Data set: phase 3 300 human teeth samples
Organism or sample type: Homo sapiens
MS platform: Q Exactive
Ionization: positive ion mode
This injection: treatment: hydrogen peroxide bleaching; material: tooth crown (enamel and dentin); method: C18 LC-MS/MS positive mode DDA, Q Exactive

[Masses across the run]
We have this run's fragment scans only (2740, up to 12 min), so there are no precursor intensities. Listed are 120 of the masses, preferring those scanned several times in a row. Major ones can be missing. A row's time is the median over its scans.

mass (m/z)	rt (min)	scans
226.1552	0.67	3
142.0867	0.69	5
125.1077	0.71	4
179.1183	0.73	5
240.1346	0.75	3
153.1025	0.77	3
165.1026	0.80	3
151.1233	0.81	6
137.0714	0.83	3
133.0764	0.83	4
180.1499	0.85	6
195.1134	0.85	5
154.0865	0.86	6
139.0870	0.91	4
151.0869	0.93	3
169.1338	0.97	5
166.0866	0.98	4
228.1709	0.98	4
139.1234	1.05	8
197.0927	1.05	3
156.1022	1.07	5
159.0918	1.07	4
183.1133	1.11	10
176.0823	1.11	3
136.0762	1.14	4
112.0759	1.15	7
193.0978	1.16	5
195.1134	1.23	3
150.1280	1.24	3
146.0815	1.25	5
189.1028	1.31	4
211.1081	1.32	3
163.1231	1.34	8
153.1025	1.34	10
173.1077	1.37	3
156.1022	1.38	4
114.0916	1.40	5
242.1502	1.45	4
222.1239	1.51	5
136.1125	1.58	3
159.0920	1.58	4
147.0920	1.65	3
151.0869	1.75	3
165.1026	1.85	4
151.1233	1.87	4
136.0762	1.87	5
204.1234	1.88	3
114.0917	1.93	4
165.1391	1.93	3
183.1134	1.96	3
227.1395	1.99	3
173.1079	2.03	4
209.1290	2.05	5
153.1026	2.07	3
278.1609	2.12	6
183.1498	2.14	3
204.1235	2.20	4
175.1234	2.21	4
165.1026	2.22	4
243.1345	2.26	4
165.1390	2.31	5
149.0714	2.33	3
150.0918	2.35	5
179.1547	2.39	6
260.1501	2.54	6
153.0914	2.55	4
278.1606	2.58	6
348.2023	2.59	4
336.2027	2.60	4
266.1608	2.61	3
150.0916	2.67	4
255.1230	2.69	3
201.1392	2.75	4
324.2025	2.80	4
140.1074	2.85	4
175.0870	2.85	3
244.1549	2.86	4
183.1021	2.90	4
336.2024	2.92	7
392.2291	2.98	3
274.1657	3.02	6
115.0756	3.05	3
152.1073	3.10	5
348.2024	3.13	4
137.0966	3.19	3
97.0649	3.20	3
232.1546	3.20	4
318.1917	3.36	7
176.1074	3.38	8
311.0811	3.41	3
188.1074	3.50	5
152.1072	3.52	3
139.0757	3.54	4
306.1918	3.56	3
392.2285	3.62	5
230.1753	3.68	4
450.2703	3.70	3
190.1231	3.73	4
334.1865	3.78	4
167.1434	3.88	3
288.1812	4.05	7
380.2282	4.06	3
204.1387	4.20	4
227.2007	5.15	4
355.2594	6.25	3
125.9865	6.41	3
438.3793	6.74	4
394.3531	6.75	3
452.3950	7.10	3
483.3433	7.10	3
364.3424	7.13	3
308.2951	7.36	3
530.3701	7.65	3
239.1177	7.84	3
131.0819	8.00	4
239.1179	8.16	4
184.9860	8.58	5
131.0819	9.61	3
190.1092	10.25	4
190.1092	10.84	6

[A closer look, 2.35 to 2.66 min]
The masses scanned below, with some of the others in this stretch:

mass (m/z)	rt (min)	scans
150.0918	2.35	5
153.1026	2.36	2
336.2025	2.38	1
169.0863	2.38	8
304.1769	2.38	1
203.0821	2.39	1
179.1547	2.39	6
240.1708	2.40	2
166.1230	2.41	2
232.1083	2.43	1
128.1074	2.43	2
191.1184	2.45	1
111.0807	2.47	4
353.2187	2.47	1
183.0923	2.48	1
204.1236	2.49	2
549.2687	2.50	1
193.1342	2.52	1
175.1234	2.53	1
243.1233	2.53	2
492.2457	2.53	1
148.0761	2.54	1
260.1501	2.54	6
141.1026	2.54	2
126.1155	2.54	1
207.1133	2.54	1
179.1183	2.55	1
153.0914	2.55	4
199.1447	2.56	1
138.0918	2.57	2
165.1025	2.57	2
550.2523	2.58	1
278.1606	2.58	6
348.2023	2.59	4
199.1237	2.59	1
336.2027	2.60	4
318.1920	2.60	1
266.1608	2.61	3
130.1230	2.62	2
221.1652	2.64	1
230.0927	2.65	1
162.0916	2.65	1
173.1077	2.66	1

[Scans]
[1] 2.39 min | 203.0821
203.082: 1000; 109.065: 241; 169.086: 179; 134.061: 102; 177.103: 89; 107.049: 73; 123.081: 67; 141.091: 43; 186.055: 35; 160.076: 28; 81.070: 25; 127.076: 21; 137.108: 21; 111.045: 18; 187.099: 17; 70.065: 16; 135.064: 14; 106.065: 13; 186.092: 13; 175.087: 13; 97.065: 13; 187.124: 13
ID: Losses from the precursor: NH3 to 186.055, HNCO to 160.076. Small ions: 141.091 C8H13O2+, 137.108 C8H13N2+, 127.076 C7H11O2+, 123.081 C8H11O+, 111.045 C6H7O2+, 109.065 C7H9O+, 107.049 C7H7O+, 106.065 C7H8N+, 97.065 C6H9O+, 81.070 C6H9+, 70.065 C4H8N+. No formula scored well. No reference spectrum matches.

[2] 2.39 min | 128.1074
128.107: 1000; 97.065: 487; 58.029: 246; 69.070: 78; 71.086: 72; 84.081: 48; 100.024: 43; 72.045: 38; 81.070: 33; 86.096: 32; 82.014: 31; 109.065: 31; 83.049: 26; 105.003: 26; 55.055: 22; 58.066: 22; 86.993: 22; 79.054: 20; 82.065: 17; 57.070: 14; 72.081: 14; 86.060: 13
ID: Ion formula C7H14NO+; adduct and structure open. (p = 1.00).
Peaks: 128.107: precursor; 97.065: C6H9O+ loss of CH5N; 86.096: C5H12N+ loss of C2H2O; 84.081: C5H10N+ loss of C2H4O; 83.049: C5H7O+ loss of C2H7N; 81.070: C6H9+ loss of CH5NO; 79.054: C6H7+; 72.045: C3H6NO+ loss of C4H8; 71.086: C5H11+ loss of C2H3NO; 69.070: C5H9+ loss of C2H5NO; 58.066: C3H8N+ loss of C4H6O; 58.029: C2H4NO+ loss of C5H10; 55.055: C4H7+ loss of C3H7NO

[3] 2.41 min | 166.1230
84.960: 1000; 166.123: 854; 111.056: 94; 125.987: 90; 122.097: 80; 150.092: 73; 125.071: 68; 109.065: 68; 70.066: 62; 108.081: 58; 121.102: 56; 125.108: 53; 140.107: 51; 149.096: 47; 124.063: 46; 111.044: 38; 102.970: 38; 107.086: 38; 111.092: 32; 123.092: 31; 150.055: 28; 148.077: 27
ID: Best ion formula, uncertain: C10H16NO+. The call may need more than this one scan. Some main peaks are unassigned, so the spectrum may be mixed.

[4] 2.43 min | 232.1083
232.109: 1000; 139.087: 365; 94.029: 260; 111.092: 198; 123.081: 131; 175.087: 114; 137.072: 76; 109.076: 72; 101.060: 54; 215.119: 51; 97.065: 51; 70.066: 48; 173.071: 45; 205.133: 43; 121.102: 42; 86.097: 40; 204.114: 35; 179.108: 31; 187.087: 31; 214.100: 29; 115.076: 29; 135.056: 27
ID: C12H14N3O2+; most likely C12H13N3O2 as [M+H]+. No structure assigned. (p = 0.96).
Peaks: 232.109: precursor; 204.114: C11H14N3O+ loss of CO; 187.087: C11H11N2O+ loss of CH3NO; 175.087: C10H11N2O+ loss of C2H3NO; 173.071: C10H9N2O+ loss of C2H5NO; 139.087: C7H11N2O+ loss of C5H3NO; 137.072: C7H9N2O+ loss of C5H5NO; 135.056: C7H7N2O+ loss of C5H7NO; 123.081: C8H11O+; 121.102: C9H13+; 115.076: C6H11O2+; 111.092: C6H11N2+; 109.076: C6H9N2+; 101.060: C5H9O2+; 97.065: C6H9O+; 94.029: C5H4NO+; 70.066: C4H8N+

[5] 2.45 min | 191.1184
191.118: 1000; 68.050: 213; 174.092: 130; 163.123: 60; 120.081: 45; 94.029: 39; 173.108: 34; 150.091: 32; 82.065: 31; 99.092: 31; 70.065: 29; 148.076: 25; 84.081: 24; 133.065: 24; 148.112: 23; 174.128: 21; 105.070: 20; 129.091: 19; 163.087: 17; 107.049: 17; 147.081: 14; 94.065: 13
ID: Ion formula C11H15N2O+; adduct and structure open. (p = 0.97).
Peaks: 191.118: precursor; 174.092: C11H12NO+ loss of NH3; 173.108: C11H13N2+ loss of H2O; 163.123: C10H15N2+ loss of CO; 163.087: C9H11N2O+ loss of C2H4; 150.091: C9H12NO+ loss of C2H3N; 148.112: C10H14N+ loss of HNCO; 148.076: C9H10NO+ loss of C2H5N; 147.081: C10H11O+ loss of CH4N2; 133.065: C9H9O+ loss of C2H6N2; 120.081: C8H10N+ loss of C3H5NO; 107.049: C7H7O+ loss of C4H8N2; 105.070: C8H9+ loss of C3H6N2O; 99.092: C5H11N2+ loss of C6H4O; 94.065: C6H8N+ loss of C5H7NO; 94.029: C5H4NO+ loss of C6H11N; 84.081: C5H10N+; 82.065: C5H8N+; 70.065: C4H8N+; 68.050: C4H6N+

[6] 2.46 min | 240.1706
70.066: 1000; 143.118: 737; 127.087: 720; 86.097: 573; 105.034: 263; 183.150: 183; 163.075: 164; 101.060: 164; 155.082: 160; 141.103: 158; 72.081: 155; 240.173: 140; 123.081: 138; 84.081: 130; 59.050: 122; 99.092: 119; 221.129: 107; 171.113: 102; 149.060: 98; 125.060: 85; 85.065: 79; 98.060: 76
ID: C12H22N3O2+; most likely C12H21N3O2 as [M+H]+. No structure assigned. (p = 0.86).
Peaks: 240.173: precursor; 183.150: C10H19N2O+ loss of C2H3NO; 171.113: C8H15N2O2+ loss of C4H7N; 155.082: C7H11N2O2+ loss of C5H11N; 143.118: C7H15N2O+ loss of C5H7NO; 141.103: C7H13N2O+ loss of C5H9NO; 127.087: C6H11N2O+; 125.060: C7H9O2+; 123.081: C8H11O+; 105.034: C7H5O+; 101.060: C5H9O2+; 99.092: C5H11N2+; 98.060: C5H8NO+; 86.097: C5H12N+; 85.065: C5H9O+; 84.081: C5H10N+; 72.081: C4H10N+; 70.066: C4H8N+; 59.050: C3H7O+

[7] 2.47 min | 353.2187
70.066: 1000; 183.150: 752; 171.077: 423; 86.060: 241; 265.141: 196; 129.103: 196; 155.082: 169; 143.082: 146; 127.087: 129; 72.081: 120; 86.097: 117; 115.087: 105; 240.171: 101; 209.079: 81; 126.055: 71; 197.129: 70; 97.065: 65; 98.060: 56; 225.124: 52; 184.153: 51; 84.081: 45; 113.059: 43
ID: C17H29N4O4+; most likely C17H28N4O4 as [M+H]+. No structure assigned. (p = 0.98).
Peaks: 240.171: C12H22N3O2+; 225.124: C11H17N2O3+; 197.129: C10H17N2O2+; 183.150: C10H19N2O+; 171.077: C7H11N2O3+; 155.082: C7H11N2O2+; 143.082: C6H11N2O2+; 129.103: C6H13N2O+; 127.087: C6H11N2O+; 126.055: C6H8NO2+; 115.087: C5H11N2O+; 113.059: C6H9O2+; 98.060: C5H8NO+; 97.065: C6H9O+; 86.097: C5H12N+; 86.060: C4H8NO+; 84.081: C5H10N+; 72.081: C4H10N+; 70.066: C4H8N+

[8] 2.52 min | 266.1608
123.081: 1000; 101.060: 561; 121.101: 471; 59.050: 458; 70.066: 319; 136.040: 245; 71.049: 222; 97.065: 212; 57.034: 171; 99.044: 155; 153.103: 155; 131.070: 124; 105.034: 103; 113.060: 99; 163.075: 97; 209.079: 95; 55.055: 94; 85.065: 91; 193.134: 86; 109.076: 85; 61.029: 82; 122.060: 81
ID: Ion formula C11H24NO6+; adduct and structure open. (p = 0.99).
Peaks: 163.075: C10H11O2+; 131.070: C6H11O3+; 123.081: C8H11O+; 121.101: C9H13+; 113.060: C6H9O2+; 105.034: C7H5O+; 101.060: C5H9O2+; 99.044: C5H7O2+; 97.065: C6H9O+; 85.065: C5H9O+; 71.049: C4H7O+; 61.029: C2H5O2+; 59.050: C3H7O+; 57.034: C3H5O+; 55.055: C4H7+

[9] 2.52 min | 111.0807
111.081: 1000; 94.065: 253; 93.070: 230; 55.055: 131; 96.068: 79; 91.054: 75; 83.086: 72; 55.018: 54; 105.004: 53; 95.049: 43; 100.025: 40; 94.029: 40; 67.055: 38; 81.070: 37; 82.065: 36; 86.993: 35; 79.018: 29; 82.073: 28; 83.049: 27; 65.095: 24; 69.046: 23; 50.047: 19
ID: C7H11O+; most likely C7H10O as [M+H]+. No structure assigned.

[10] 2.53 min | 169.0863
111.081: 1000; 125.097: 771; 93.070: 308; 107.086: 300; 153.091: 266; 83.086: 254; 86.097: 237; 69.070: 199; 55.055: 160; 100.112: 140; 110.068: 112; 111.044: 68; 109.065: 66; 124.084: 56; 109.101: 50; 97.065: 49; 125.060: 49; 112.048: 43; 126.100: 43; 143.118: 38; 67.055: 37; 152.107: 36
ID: Losses from the precursor: CO2 to 125.097, C3H2O3 to 83.086. Small ions: 153.091 C9H13O2+, 125.097 C8H13O+, 111.081 C7H11O+, 111.044 C6H7O2+, 109.065 C7H9O+, 107.086 C8H11+, 93.070 C7H9+, 83.086 C6H11+, 69.070 C5H9+, 55.055 C4H7+. No formula scored well. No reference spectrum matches.

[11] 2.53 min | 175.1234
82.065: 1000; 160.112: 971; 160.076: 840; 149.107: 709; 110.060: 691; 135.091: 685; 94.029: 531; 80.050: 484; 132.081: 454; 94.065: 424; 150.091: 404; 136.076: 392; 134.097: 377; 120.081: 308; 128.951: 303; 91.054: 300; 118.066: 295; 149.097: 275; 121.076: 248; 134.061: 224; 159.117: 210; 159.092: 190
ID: Best ion formula, uncertain: C11H15N2+. (p = 0.80).
Peaks: 159.092: C10H11N2+ loss of CH4; 149.107: C9H13N2+ loss of C2H2; 135.091: C8H11N2+ loss of C3H4; 134.097: C9H12N+ loss of C2H3N; 132.081: C9H10N+ loss of C2H5N; 121.076: C7H9N2+ loss of C4H6; 120.081: C8H10N+ loss of C3H5N; 118.066: C8H8N+ loss of C3H7N; 94.065: C6H8N+ loss of C5H7N; 91.054: C7H7+ loss of C4H8N2; 82.065: C5H8N+ loss of C6H7N; 80.050: C5H6N+ loss of C6H9N

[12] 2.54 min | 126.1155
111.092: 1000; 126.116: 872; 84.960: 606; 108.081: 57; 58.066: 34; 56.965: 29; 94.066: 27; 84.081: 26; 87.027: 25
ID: Small ions: 111.092 C6H11N2+. No formula scored well. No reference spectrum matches.

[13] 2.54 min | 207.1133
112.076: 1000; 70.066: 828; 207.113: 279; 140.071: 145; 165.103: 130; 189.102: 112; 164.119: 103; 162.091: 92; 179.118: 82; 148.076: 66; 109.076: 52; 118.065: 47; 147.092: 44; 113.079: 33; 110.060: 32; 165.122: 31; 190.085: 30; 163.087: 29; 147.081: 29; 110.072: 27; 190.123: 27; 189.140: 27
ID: C11H15N2O2+; most likely C11H14N2O2 as [M+H]+. No structure assigned. (p = 0.94).
Peaks: 207.113: precursor; 189.102: C11H13N2O+ loss of H2O; 179.118: C10H15N2O+ loss of CO; 165.103: C9H13N2O+ loss of C2H2O; 162.091: C10H12NO+ loss of CH3NO; 148.076: C9H10NO+ loss of C2H5NO; 147.092: C9H11N2+ loss of C2H4O2; 140.071: C7H10NO2+ loss of C4H5N; 118.065: C8H8N+ loss of C3H7NO2; 112.076: C6H10NO+ loss of C5H5NO; 109.076: C6H9N2+ loss of C5H6O2; 70.066: C4H8N+

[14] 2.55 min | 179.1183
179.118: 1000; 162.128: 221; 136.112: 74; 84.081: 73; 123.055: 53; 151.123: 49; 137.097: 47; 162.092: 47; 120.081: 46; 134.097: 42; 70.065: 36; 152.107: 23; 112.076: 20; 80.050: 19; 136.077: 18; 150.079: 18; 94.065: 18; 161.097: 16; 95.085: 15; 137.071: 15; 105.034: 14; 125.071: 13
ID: Ion formula C10H15N2O+; adduct and structure open. (p = 0.98).
Peaks: 179.118: precursor; 162.092: C10H12NO+ loss of NH3; 152.107: C9H14NO+ loss of HCN; 151.123: C9H15N2+ loss of CO; 137.097: C9H13O+ loss of CH2N2; 137.071: C7H9N2O+ loss of C3H6; 136.112: C9H14N+ loss of HNCO; 136.077: C8H10NO+ loss of C2H5N; 134.097: C9H12N+ loss of CH3NO; 125.071: C6H9N2O+ loss of C4H6; 123.055: C6H7N2O+ loss of C4H8; 120.081: C8H10N+ loss of C2H5NO; 112.076: C6H10NO+ loss of C4H5N; 105.034: C7H5O+ loss of C3H10N2; 95.085: C7H11+ loss of C3H4N2O; 94.065: C6H8N+ loss of C4H7NO; 84.081: C5H10N+ loss of C5H5NO; 80.050: C5H6N+ loss of C5H9NO; 70.065: C4H8N+

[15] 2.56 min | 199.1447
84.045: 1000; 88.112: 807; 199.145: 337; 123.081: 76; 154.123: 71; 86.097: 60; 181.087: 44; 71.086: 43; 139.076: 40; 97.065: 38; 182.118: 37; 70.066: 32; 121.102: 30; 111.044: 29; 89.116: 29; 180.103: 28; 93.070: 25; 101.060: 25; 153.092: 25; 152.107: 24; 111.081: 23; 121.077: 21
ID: Ion formula C10H19N2O2+; adduct and structure open. (p = 0.99).
Peaks: 199.145: precursor; 154.123: C9H16NO+ loss of CH3NO; 139.076: C8H11O2+ loss of C2H8N2; 123.081: C8H11O+ loss of C2H8N2O; 88.112: C5H14N+; 86.097: C5H12N+; 84.045: C4H6NO+; 71.086: C5H11+

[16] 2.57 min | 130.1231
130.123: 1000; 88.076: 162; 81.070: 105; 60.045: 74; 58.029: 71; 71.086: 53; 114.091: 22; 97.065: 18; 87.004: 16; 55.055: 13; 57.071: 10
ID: C7H16NO+; most likely C7H15NO as [M+H]+. No structure assigned. (p = 0.94).
Peaks: 130.123: precursor; 114.091: C6H12NO+ loss of CH4; 88.076: C4H10NO+ loss of C3H6; 81.070: C6H9+; 71.086: C5H11+ loss of C2H5NO; 60.045: C2H6NO+ loss of C5H10; 58.029: C2H4NO+ loss of C5H12; 57.071: C4H9+ loss of C3H7NO; 55.055: C4H7+ loss of C3H9NO
Possible structures for C7H15NO [M+H]+ (probability): N-methylhexanamide, CCCCCC(=O)NC, p=0.09; N,4-dimethylpentanamide, CNC(=O)CCC(C)C (in silico), p=0.04; not listed, p=0.87

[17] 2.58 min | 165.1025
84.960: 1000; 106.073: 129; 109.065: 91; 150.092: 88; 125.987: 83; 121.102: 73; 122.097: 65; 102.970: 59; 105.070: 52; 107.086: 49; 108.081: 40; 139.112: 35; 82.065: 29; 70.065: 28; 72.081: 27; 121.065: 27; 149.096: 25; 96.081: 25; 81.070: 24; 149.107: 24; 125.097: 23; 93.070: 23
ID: Ion formula C9H13N2O+; adduct and structure open. This scan alone may not settle the call. Some main peaks are unassigned, so the spectrum may be mixed.

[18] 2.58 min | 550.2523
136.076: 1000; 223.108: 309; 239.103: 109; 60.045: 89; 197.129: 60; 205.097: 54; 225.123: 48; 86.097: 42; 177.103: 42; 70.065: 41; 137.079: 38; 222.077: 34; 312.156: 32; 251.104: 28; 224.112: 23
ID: C25H36N5O9+; most likely C25H35N5O9 as [M+H]+. No structure assigned. (p = 0.97). Likely class: Polypeptides.
Peaks: 239.103: C11H15N2O4+; 225.123: C11H17N2O3+; 223.108: C11H15N2O3+; 205.097: C11H13N2O2+; 197.129: C10H17N2O2+; 177.103: C10H13N2O+; 136.076: C8H10NO+; 86.097: C5H12N+; 70.065: C4H8N+; 60.045: C2H6NO+
Possible structures for C25H35N5O9 [M+H]+ (probability): CC(C)CC(NC(=O)C1CCC(=O)N1)C(=O)NC(CO)C(=O)NC(Cc1ccc(O)cc1)C(=O)NCC(=O)O (in silico), p=0.12; CCC(C)C(NC(=O)C1CCC(=O)N1)C(=O)NC(CO)C(=O)NC(Cc1ccc(O)cc1)C(=O)NCC(=O)O (in silico), p=0.04; not listed, p=0.84

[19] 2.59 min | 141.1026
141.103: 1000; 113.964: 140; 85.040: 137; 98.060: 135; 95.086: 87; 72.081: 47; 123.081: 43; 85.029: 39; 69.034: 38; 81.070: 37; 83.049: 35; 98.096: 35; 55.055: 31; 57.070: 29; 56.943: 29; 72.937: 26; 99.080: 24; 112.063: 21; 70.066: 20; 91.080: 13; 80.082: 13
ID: C7H13N2O+; most likely C7H12N2O as [M+H]+. No structure assigned. (p = 0.80).
Peaks: 141.103: precursor; 99.080: C6H11O+ loss of CH2N2; 98.096: C6H12N+ loss of HNCO; 98.060: C5H8NO+ loss of C2H5N; 85.040: C3H5N2O+ loss of C4H8; 83.049: C5H7O+ loss of C2H6N2; 81.070: C6H9+ loss of CH4N2O; 72.081: C4H10N+ loss of C3H3NO; 70.066: C4H8N+ loss of C3H5NO; 69.034: C4H5O+ loss of C3H8N2; 57.070: C4H9+ loss of C3H4N2O; 55.055: C4H7+ loss of C3H6N2O

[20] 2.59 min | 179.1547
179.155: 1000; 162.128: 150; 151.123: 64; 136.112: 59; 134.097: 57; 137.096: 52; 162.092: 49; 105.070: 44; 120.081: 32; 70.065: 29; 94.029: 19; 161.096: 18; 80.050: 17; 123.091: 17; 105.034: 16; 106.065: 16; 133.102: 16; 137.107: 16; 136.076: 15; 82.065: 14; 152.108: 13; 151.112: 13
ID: C11H19N2+; most likely C11H18N2 as [M+H]+. No structure assigned. (p = 0.82).
Peaks: 179.155: precursor; 162.128: C11H16N+ loss of NH3; 151.123: C9H15N2+ loss of C2H4; 137.107: C8H13N2+ loss of C3H6; 136.112: C9H14N+ loss of C2H5N; 134.097: C9H12N+ loss of C2H7N; 133.102: C10H13+ loss of CH6N2; 123.091: C7H11N2+ loss of C4H8; 120.081: C8H10N+ loss of C3H9N; 106.065: C7H8N+ loss of C4H11N; 105.070: C8H9+ loss of C3H10N2; 82.065: C5H8N+ loss of C6H11N; 80.050: C5H6N+ loss of C6H13N; 70.065: C4H8N+

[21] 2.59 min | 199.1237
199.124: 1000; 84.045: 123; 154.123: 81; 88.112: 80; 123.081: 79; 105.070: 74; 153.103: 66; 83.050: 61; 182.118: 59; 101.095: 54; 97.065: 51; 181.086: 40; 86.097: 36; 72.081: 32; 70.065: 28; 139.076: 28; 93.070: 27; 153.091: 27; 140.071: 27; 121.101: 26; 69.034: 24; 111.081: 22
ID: Small ions: 121.101 C9H13+, 105.070 C8H9+, 93.070 C7H9+. No formula scored well. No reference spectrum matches.

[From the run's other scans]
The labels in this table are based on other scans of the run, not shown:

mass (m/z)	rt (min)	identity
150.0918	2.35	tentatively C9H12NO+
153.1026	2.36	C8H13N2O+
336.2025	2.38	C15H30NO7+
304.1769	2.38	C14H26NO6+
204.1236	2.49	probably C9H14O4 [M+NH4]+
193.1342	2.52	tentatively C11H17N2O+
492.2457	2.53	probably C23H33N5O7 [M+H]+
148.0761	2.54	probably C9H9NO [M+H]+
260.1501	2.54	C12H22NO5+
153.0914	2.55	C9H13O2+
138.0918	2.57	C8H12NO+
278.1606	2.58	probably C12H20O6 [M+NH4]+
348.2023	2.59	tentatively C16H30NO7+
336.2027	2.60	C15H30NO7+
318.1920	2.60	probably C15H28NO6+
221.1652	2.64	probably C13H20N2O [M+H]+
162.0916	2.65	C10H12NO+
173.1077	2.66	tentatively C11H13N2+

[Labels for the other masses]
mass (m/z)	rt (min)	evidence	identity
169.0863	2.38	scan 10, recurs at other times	no label (perhaps background, or a peak's tail)
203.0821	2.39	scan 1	no label
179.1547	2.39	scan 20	probably C11H18N2 [M+H]+
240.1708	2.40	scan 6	probably C12H21N3O2 [M+H]+
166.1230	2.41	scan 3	tentatively C10H16NO+ (the spectrum may be mixed)
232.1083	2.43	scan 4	probably C12H13N3O2 [M+H]+
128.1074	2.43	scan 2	C7H14NO+
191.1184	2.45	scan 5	C11H15N2O+
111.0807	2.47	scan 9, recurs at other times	probably C7H10O [M+H]+ (perhaps background, or a peak's tail)
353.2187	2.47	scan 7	probably C17H28N4O4 [M+H]+
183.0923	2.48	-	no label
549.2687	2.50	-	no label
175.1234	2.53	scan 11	tentatively C11H15N2+
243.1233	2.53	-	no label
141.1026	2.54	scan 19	probably C7H12N2O [M+H]+
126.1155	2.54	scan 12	no label
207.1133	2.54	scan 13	probably C11H14N2O2 [M+H]+
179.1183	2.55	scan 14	C10H15N2O+
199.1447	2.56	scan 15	C10H19N2O2+
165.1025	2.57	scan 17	probably C9H13N2O+ (the spectrum may be mixed)
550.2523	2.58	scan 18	probably C25H35N5O9 [M+H]+
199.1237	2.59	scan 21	no label
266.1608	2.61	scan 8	C11H24NO6+
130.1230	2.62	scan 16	probably C7H15NO [M+H]+
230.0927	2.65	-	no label